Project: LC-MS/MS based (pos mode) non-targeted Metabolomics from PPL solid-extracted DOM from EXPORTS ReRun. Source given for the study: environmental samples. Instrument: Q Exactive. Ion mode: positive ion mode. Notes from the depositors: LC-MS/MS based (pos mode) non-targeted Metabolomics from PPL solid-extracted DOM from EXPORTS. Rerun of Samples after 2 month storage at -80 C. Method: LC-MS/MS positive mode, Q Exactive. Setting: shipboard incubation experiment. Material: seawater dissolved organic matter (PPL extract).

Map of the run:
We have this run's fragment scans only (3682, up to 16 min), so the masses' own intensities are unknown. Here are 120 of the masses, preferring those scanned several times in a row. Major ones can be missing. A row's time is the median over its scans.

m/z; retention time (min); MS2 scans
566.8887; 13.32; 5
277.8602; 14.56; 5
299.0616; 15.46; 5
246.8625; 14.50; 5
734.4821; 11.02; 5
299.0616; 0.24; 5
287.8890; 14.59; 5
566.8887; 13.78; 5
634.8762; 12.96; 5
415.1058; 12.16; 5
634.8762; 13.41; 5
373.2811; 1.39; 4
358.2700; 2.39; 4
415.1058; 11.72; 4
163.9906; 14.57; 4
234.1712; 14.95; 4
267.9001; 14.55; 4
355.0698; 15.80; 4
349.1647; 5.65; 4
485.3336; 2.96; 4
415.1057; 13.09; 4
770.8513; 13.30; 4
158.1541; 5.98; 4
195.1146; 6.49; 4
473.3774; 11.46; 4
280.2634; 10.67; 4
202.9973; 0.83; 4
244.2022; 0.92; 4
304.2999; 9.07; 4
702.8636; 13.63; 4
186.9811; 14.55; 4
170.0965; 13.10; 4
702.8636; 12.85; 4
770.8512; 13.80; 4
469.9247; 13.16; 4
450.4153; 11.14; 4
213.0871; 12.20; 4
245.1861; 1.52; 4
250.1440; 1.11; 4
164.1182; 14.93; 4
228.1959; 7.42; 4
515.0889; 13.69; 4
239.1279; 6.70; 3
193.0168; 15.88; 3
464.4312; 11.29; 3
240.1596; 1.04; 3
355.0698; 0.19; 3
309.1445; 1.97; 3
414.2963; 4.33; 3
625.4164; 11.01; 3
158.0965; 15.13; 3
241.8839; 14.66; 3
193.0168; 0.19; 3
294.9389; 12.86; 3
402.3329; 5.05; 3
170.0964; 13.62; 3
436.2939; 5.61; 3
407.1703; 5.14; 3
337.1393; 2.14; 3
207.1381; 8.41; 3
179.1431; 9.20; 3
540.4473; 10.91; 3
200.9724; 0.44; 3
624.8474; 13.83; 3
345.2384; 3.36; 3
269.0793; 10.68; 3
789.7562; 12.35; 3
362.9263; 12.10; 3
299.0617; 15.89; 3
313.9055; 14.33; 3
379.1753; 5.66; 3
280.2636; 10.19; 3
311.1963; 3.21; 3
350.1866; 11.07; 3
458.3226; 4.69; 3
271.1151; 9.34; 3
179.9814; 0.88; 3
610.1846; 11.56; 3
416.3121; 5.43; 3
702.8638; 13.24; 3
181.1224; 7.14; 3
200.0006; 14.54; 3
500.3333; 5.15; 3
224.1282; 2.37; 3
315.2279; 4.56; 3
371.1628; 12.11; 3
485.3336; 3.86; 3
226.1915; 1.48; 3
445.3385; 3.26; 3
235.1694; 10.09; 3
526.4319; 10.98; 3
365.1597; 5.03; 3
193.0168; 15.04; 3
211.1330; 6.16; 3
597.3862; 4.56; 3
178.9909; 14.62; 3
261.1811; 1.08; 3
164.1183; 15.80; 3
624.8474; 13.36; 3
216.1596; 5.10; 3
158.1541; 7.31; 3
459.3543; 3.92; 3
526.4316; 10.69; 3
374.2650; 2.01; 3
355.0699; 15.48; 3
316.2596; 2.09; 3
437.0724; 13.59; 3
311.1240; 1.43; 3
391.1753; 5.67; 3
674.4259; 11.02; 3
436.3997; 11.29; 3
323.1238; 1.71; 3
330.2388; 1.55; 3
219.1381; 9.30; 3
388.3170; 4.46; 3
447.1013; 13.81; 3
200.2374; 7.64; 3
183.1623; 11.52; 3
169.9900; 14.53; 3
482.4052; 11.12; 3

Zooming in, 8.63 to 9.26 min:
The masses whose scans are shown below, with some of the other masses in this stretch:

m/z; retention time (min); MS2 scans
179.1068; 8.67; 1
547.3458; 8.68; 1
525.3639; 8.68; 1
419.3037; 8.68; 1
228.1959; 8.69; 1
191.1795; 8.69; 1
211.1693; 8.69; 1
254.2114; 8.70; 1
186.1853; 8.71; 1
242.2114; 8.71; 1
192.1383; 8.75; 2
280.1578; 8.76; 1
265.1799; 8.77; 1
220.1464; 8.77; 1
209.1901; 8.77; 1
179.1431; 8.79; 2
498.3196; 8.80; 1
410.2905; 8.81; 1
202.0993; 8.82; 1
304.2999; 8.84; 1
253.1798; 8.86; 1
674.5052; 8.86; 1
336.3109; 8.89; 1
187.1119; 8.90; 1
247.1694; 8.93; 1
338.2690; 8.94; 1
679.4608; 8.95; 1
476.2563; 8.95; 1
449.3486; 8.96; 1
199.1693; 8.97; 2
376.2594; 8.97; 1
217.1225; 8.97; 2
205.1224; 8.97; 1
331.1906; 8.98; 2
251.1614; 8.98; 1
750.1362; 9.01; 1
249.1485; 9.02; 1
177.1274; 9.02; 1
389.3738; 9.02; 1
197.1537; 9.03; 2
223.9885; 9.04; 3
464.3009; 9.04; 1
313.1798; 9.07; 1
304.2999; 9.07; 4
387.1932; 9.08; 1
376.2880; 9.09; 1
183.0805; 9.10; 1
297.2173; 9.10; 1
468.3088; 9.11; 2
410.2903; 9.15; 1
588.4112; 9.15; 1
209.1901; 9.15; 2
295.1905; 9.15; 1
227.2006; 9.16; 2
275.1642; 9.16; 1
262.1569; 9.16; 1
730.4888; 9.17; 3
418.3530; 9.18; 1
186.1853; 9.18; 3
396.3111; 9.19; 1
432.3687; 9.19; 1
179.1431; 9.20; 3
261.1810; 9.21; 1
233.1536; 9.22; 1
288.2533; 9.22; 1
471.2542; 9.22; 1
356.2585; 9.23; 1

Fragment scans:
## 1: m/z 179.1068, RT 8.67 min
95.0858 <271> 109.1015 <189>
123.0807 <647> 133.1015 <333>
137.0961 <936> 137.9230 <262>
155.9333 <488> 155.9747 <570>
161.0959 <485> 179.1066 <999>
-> Composition C11H15O2+; not identified further. (p = 0.99).
Peak assignments:
  95.0858 = C7H11+
  109.1015 = C8H13+
  123.0807 = C8H11O+
  133.1015 = C10H13+
  137.0961 = C9H13O+
  161.0959 = C11H13O+
  179.1066 = C11H15O2+ precursor

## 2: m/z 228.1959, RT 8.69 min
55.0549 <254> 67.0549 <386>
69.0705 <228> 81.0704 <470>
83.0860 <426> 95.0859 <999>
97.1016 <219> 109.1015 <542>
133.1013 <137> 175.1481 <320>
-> Composition C13H26NO2+; not identified further. (p = 1.00).
Peak assignments:
  55.0549 = C4H7+
  67.0549 = C5H7+
  69.0705 = C5H9+
  81.0704 = C6H9+
  83.0860 = C6H11+
  95.0859 = C7H11+
  97.1016 = C7H13+
  109.1015 = C8H13+
  133.1013 = C10H13+
  175.1481 = C13H19+

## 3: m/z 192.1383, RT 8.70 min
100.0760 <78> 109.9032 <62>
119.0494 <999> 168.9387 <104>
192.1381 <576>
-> Composition C12H18NO+; not identified further. (p = 1.00).
Peak assignments:
  100.0760 = C5H10NO+
  119.0494 = C8H7O+
  192.1381 = C12H18NO+ precursor

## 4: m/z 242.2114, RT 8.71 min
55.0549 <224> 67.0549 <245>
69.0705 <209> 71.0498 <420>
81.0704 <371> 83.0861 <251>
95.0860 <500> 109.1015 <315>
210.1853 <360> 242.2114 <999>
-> Composition C14H28NO2+; not identified further. (p = 1.00).
Peak assignments:
  55.0549 = C4H7+
  67.0549 = C5H7+
  69.0705 = C5H9+
  71.0498 = C4H7O+
  81.0704 = C6H9+
  83.0861 = C6H11+
  95.0860 = C7H11+
  109.1015 = C8H13+
  210.1853 = C13H24NO+
  242.2114 = C14H28NO2+ precursor

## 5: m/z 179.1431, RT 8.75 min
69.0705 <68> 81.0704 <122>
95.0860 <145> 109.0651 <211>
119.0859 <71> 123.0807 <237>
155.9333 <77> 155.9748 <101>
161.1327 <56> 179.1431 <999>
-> Composition C12H19O+; not identified further. (p = 1.00).
Peak assignments:
  69.0705 = C5H9+
  81.0704 = C6H9+
  95.0860 = C7H11+
  109.0651 = C7H9O+
  119.0859 = C9H11+
  123.0807 = C8H11O+
  161.1327 = C12H17+
  179.1431 = C12H19O+ precursor

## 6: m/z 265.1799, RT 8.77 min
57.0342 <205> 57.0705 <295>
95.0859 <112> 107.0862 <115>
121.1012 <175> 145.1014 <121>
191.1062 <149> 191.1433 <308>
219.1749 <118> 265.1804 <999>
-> Composition C16H25O3+; not identified further. (p = 1.00).
Peak assignments:
  57.0342 = C3H5O+
  57.0705 = C4H9+
  95.0859 = C7H11+
  107.0862 = C8H11+
  121.1012 = C9H13+
  145.1014 = C11H13+
  191.1433 = C13H19O+
  219.1749 = C15H23O+
  265.1804 = C16H25O3+ precursor

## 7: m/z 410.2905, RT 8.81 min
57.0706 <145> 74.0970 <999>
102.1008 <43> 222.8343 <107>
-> Composition C23H40NO5+; not identified further. (p = 0.95).
Peak assignments:
  57.0706 = C4H9+
  74.0970 = C4H12N+

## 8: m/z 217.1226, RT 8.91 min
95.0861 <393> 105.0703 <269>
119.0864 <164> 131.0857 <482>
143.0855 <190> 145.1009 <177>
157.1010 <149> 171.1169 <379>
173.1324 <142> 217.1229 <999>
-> Composition C14H17O2+; not identified further. (p = 1.00).
Peak assignments:
  95.0861 = C7H11+
  105.0703 = C8H9+
  119.0864 = C9H11+
  131.0857 = C10H11+
  143.0855 = C11H11+
  145.1009 = C11H13+
  157.1010 = C12H13+
  171.1169 = C13H15+
  173.1324 = C13H17+
  217.1229 = C14H17O2+ precursor

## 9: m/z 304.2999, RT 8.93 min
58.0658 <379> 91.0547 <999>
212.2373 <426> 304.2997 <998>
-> Benzododecinium, CCCCCCCCCCCC[N+](C)(C)Cc1ccccc1 or a close isomer (C21H38N, [M]+). (p = 0.97).
Peak assignments:
  58.0658 = C3H8N+
  91.0547 = C7H7+
  212.2373 = C14H30N+
  304.2997 = C21H38N+ precursor

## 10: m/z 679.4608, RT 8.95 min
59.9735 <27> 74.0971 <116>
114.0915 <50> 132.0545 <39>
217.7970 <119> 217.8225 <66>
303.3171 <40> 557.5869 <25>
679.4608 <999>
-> Composition C33H68NaO12+; not identified further. Another ion of the same compound would help confirm this.

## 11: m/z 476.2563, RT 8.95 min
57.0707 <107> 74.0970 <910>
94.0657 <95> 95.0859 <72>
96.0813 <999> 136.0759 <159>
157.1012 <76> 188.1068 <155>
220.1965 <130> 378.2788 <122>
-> Candidate ion formulas, none certain: C26H39NO5P+ 0.27. Small ions: 157.1012 C12H13+, 136.0759 C8H10NO+, 96.0813 C6H10N+, 95.0859 C7H11+, 94.0657 C6H8N+, 74.0970 C4H12N+.

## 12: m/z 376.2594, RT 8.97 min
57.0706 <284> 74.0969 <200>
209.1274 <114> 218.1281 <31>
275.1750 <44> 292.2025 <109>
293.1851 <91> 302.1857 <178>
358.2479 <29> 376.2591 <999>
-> Likely formula C21H33N3O3 ([M+H]+, ion C21H34N3O3+). (p = 0.88). Class: Benzene and substituted derivatives. This scan alone may not settle the call.
Ranked candidates for C21H33N3O3 [M+H]+:
  CC(C)(C)C(=O)Nc1cc(NC(=O)C(C)(C)C)cc(NC(=O)C(C)(C)C)c1, p=0.42
  N-[3,5-bis(2-methylbutanoylamino)phenyl]-2-methylbutanamide, CCC(C)C(=O)Nc1cc(NC(=O)C(C)CC)cc(NC(=O)C(C)CC)c1, p=0.08
  other, p=0.50
Peak assignments:
  57.0706 = C4H9+
  74.0969 = C4H12N+
  292.2025 = C16H26N3O2+
  376.2591 = C21H34N3O3+ precursor

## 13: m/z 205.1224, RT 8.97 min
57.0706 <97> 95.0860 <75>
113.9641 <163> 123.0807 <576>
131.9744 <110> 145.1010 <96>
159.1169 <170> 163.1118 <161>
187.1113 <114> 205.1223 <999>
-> Composition C13H17O2+; not identified further. (p = 0.99).
Peak assignments:
  57.0706 = C4H9+
  95.0860 = C7H11+
  123.0807 = C8H11O+
  145.1010 = C11H13+
  159.1169 = C12H15+
  163.1118 = C11H15O+
  205.1223 = C13H17O2+ precursor

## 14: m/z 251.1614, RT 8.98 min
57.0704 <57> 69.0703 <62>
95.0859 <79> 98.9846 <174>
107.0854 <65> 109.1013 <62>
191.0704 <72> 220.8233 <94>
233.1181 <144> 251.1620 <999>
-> Small ions: 109.1013 C8H13+, 95.0859 C7H11+, 69.0703 C5H9+, 57.0704 C4H9+.

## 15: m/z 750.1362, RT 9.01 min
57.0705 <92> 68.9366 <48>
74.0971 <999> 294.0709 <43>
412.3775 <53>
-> Small ions: 74.0971 C4H12N+, 57.0705 C4H9+.

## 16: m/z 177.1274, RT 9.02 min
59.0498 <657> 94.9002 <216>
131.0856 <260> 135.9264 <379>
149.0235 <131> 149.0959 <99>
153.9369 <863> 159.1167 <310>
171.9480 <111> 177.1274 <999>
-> Composition C12H17O+; not identified further.

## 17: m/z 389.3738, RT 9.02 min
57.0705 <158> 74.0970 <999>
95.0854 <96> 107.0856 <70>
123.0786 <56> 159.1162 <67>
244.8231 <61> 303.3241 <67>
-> Candidate ion formulas, none certain: C22H49N2O3+ 0.70. Assuming C22H49N2O3+: fragments: 107.0856 C8H11+, 95.0854 C7H11+, 74.0970 C4H12N+, 57.0705 C4H9+.

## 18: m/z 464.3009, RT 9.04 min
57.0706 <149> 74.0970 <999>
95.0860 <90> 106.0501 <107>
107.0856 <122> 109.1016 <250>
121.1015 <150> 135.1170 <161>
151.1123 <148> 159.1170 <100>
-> Likely formula C26H41NO6 ([M+H]+, ion C26H42NO6+). (p = 0.71).
Ranked candidates for C26H41NO6 [M+H]+:
  CC(CC(=O)NC(CO)C(=O)O)C1CCC2C3C(O)CC4CC(=O)CCC4(C)C3CCC12C (in silico), p=0.13
  other, p=0.87
Peak assignments:
  57.0706 = C4H9+
  74.0970 = C4H12N+
  95.0860 = C7H11+
  106.0501 = C3H8NO3+
  107.0856 = C8H11+
  109.1016 = C8H13+
  121.1015 = C9H13+
  135.1170 = C10H15+
  151.1123 = C10H15O+
  159.1170 = C12H15+

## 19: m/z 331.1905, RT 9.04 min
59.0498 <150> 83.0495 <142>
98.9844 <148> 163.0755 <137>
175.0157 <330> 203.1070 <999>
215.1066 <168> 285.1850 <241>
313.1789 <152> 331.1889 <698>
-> Precursor loses CH2O2 to 285.1850. Small ions: 83.0495 C5H7O+.

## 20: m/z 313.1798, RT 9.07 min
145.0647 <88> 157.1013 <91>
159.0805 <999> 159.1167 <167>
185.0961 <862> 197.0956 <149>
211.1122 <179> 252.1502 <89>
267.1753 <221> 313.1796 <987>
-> Likely formula C20H24O3 ([M+H]+, ion C20H25O3+). (p = 0.79). Class: Prenol lipids.
Ranked candidates:
  C=C(C)c1ccc2c(c1)C(=O)CC1C(C)(C(=O)O)CCCC21C as [M+H]+ (in silico), p=0.09
  15-Hydroxy-7-oxodehydroabietic acid, CC(C)(O)c1ccc2c(c1)C(=O)CC1C(C)(C(=O)O)CCCC21C as [M+H-H2O]+, p=0.08
  other, p=0.83
Peak assignments:
  145.0647 = C10H9O+
  157.1013 = C12H13+
  159.0805 = C11H11O+
  159.1167 = C12H15+
  185.0961 = C13H13O+
  211.1122 = C15H15O+
  267.1753 = C19H23O+
  313.1796 = C20H25O3+ precursor

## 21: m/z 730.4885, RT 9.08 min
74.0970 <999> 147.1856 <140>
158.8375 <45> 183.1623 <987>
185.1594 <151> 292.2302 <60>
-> Candidate ion formulas, none certain: C42H68NO9+ 0.38. Small ions: 74.0970 C4H12N+.

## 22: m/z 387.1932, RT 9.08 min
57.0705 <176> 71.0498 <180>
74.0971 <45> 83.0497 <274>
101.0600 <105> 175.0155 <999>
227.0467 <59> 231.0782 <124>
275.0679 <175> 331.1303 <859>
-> Tentative composition C21H27N2O5+. (p = 0.75).
Peak assignments:
  57.0705 = C4H9+
  71.0498 = C4H7O+
  74.0971 = C4H12N+
  83.0497 = C5H7O+
  101.0600 = C5H9O2+
  227.0467 = C12H7N2O3+
  275.0679 = C13H11N2O5+
  331.1303 = C17H19N2O5+

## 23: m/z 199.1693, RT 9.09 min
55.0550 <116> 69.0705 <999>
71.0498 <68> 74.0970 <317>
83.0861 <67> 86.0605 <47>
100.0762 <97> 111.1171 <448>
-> Likely formula C12H22O2 ([M+H]+, ion C12H23O2+). (p = 0.88).
Peak assignments:
  55.0550 = C4H7+
  69.0705 = C5H9+
  71.0498 = C4H7O+
  83.0861 = C6H11+
  111.1171 = C8H15+

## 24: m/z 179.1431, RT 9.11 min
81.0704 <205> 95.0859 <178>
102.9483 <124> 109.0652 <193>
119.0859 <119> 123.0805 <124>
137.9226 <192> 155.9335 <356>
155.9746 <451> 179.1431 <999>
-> Likely formula C12H18O ([M+H]+, ion C12H19O+). (p = 0.83).
Peak assignments:
  81.0704 = C6H9+
  95.0859 = C7H11+
  109.0652 = C7H9O+
  119.0859 = C9H11+
  123.0805 = C8H11O+
  179.1431 = C12H19O+ precursor

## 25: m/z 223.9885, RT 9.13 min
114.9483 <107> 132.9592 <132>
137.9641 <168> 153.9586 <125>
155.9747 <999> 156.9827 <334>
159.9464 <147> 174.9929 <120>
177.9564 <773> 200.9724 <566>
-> Reads as inorganic or metal-containing ion. (p = 0.80)

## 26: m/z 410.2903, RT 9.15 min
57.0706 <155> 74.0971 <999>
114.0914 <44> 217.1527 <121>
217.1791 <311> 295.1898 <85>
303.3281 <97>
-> Tentative composition C23H40NO5+. (p = 0.78).
Peak assignments:
  57.0706 = C4H9+
  74.0971 = C4H12N+
  114.0914 = C6H12NO+

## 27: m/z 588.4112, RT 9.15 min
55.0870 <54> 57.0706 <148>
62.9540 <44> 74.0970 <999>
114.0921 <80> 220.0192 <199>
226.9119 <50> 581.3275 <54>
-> Small ions: 114.0921 C6H12NO+, 74.0970 C4H12N+.

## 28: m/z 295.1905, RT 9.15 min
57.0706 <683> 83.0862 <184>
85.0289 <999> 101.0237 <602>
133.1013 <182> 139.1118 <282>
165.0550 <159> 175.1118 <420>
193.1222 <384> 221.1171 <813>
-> Likely formula C17H26O4 ([M+H]+, ion C17H27O4+). (p = 0.88).
Peak assignments:
  57.0706 = C4H9+
  83.0862 = C6H11+
  85.0289 = C4H5O2+
  101.0237 = C4H5O3+
  133.1013 = C10H13+
  139.1118 = C9H15O+
  165.0550 = C9H9O3+
  175.1118 = C12H15O+
  193.1222 = C12H17O2+
  221.1171 = C13H17O3+

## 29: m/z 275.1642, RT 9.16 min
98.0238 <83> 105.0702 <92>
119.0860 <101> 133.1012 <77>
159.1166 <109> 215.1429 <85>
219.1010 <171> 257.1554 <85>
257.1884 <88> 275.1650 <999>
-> Composition C17H23O3+; not identified further. (p = 0.98).
Peak assignments:
  105.0702 = C8H9+
  119.0860 = C9H11+
  133.1012 = C10H13+
  159.1166 = C12H15+
  215.1429 = C15H19O+
  257.1554 = C17H21O2+
  275.1650 = C17H23O3+ precursor

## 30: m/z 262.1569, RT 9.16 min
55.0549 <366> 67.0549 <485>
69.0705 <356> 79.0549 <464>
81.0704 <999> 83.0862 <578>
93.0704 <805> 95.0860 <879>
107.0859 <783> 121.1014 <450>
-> Small ions: 121.1014 C9H13+, 107.0859 C8H11+, 95.0860 C7H11+, 93.0704 C7H9+, 83.0862 C6H11+, 81.0704 C6H9+, 79.0549 C6H7+, 69.0705 C5H9+, 67.0549 C5H7+.

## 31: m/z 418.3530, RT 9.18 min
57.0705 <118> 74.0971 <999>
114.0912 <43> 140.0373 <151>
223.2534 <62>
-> Candidate ion formulas, none certain: C23H48NO5+ 0.50. Small ions: 74.0971 C4H12N+, 57.0705 C4H9+.

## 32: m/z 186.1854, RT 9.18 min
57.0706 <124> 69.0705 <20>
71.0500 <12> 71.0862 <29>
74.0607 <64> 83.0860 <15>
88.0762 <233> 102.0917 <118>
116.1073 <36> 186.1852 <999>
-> Likely undecanamide, CCCCCCCCCCC(N)=O or a close isomer (C11H23NO, [M+H]+). (p = 0.73).
Peak assignments:
  57.0706 = C4H9+
  69.0705 = C5H9+
  71.0500 = C4H7O+
  71.0862 = C5H11+
  74.0607 = C3H8NO+
  83.0860 = C6H11+
  88.0762 = C4H10NO+
  102.0917 = C5H12NO+
  116.1073 = C6H14NO+
  186.1852 = C11H24NO+ precursor

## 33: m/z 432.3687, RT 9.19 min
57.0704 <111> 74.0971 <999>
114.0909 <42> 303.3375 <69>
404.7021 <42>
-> Composition C24H50NO5+; not identified further. This scan alone may not settle the call. (p = 0.91).
Peak assignments:
  57.0704 = C4H9+
  74.0971 = C4H12N+
  114.0909 = C6H12NO+

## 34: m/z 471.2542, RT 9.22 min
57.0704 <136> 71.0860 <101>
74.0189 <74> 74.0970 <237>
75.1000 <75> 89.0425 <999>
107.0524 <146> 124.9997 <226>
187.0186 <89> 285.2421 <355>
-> Tentative composition C21H44O7PS+. (p = 0.54).
Peak assignments:
  57.0704 = C4H9+
  71.0860 = C5H11+
  89.0425 = C4H9S+
  107.0524 = C4H11OS+
  124.9997 = C2H6O4P+

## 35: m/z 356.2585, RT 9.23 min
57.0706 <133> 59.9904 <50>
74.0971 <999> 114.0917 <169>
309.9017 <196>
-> Tentative composition C23H34NO2+. (p = 0.58).
Peak assignments:
  57.0706 = C4H9+
  74.0971 = C4H12N+
  114.0917 = C6H12NO+

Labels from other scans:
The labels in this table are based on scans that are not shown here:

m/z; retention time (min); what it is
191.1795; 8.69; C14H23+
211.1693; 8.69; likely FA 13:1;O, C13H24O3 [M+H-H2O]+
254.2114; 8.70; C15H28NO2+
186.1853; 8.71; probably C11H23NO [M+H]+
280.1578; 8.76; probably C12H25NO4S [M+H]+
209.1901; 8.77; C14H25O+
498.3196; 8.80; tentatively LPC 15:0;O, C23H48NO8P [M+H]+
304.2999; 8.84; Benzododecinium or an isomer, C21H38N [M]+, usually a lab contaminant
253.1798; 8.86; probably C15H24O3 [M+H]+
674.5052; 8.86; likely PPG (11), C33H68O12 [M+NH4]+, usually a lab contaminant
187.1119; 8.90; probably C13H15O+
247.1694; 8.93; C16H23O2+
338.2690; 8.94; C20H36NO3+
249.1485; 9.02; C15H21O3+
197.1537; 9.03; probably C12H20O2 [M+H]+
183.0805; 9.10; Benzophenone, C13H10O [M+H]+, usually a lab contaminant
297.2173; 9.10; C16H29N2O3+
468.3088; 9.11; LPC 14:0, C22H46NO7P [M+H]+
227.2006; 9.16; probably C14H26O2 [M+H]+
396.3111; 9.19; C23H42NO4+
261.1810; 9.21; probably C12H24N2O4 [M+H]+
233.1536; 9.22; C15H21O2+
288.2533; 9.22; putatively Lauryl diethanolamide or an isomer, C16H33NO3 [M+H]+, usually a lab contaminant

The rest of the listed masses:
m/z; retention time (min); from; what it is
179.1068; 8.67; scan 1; C11H15O2+
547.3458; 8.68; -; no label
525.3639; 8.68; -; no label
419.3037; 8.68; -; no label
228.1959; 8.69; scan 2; C13H26NO2+
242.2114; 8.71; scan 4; C14H28NO2+
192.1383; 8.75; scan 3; C12H18NO+
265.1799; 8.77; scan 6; C16H25O3+
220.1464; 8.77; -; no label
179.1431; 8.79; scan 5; C12H19O+
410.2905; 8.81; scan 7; C23H40NO5+
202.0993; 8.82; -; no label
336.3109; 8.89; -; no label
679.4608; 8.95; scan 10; probably C33H68NaO12+
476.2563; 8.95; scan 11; no label
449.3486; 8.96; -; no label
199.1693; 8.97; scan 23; probably C12H22O2 [M+H]+
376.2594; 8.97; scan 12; probably C21H33N3O3 [M+H]+
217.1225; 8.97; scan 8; C14H17O2+
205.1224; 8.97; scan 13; C13H17O2+
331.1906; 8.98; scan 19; no label
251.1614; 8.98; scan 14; no label
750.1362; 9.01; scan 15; no label
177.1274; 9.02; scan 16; probably C12H17O+
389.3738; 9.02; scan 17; no label
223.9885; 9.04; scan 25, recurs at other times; probably an inorganic or metal-containing ion (perhaps background, or a peak's tail)
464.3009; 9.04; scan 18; probably C26H41NO6 [M+H]+
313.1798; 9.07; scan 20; probably C20H24O3 [M+H]+
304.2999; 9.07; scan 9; Benzododecinium or an isomer, C21H38N [M]+, usually a lab contaminant
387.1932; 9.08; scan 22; tentatively C21H27N2O5+
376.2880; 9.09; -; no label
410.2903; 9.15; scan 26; tentatively C23H40NO5+
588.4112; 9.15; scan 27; no label
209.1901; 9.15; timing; probably [M+H-H2O]+ of the molecule that gives 227.2006 (C14H26O2)
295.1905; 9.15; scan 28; probably C17H26O4 [M+H]+
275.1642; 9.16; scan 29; C17H23O3+
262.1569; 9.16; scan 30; no label
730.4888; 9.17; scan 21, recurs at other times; no label (perhaps background, or a peak's tail)
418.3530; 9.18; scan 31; no label
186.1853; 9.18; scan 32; likely undecanamide or an isomer, C11H23NO [M+H]+
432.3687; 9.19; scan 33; probably C24H50NO5+
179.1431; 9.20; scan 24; probably C12H18O [M+H]+
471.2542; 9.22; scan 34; tentatively C21H44O7PS+
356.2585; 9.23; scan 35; tentatively C23H34NO2+

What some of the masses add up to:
- At 9.16 min, 2 masses probably come from one molecule, C14H26O2: 227.2006 [M+H]+ and 209.1901 [M+H-H2O]+.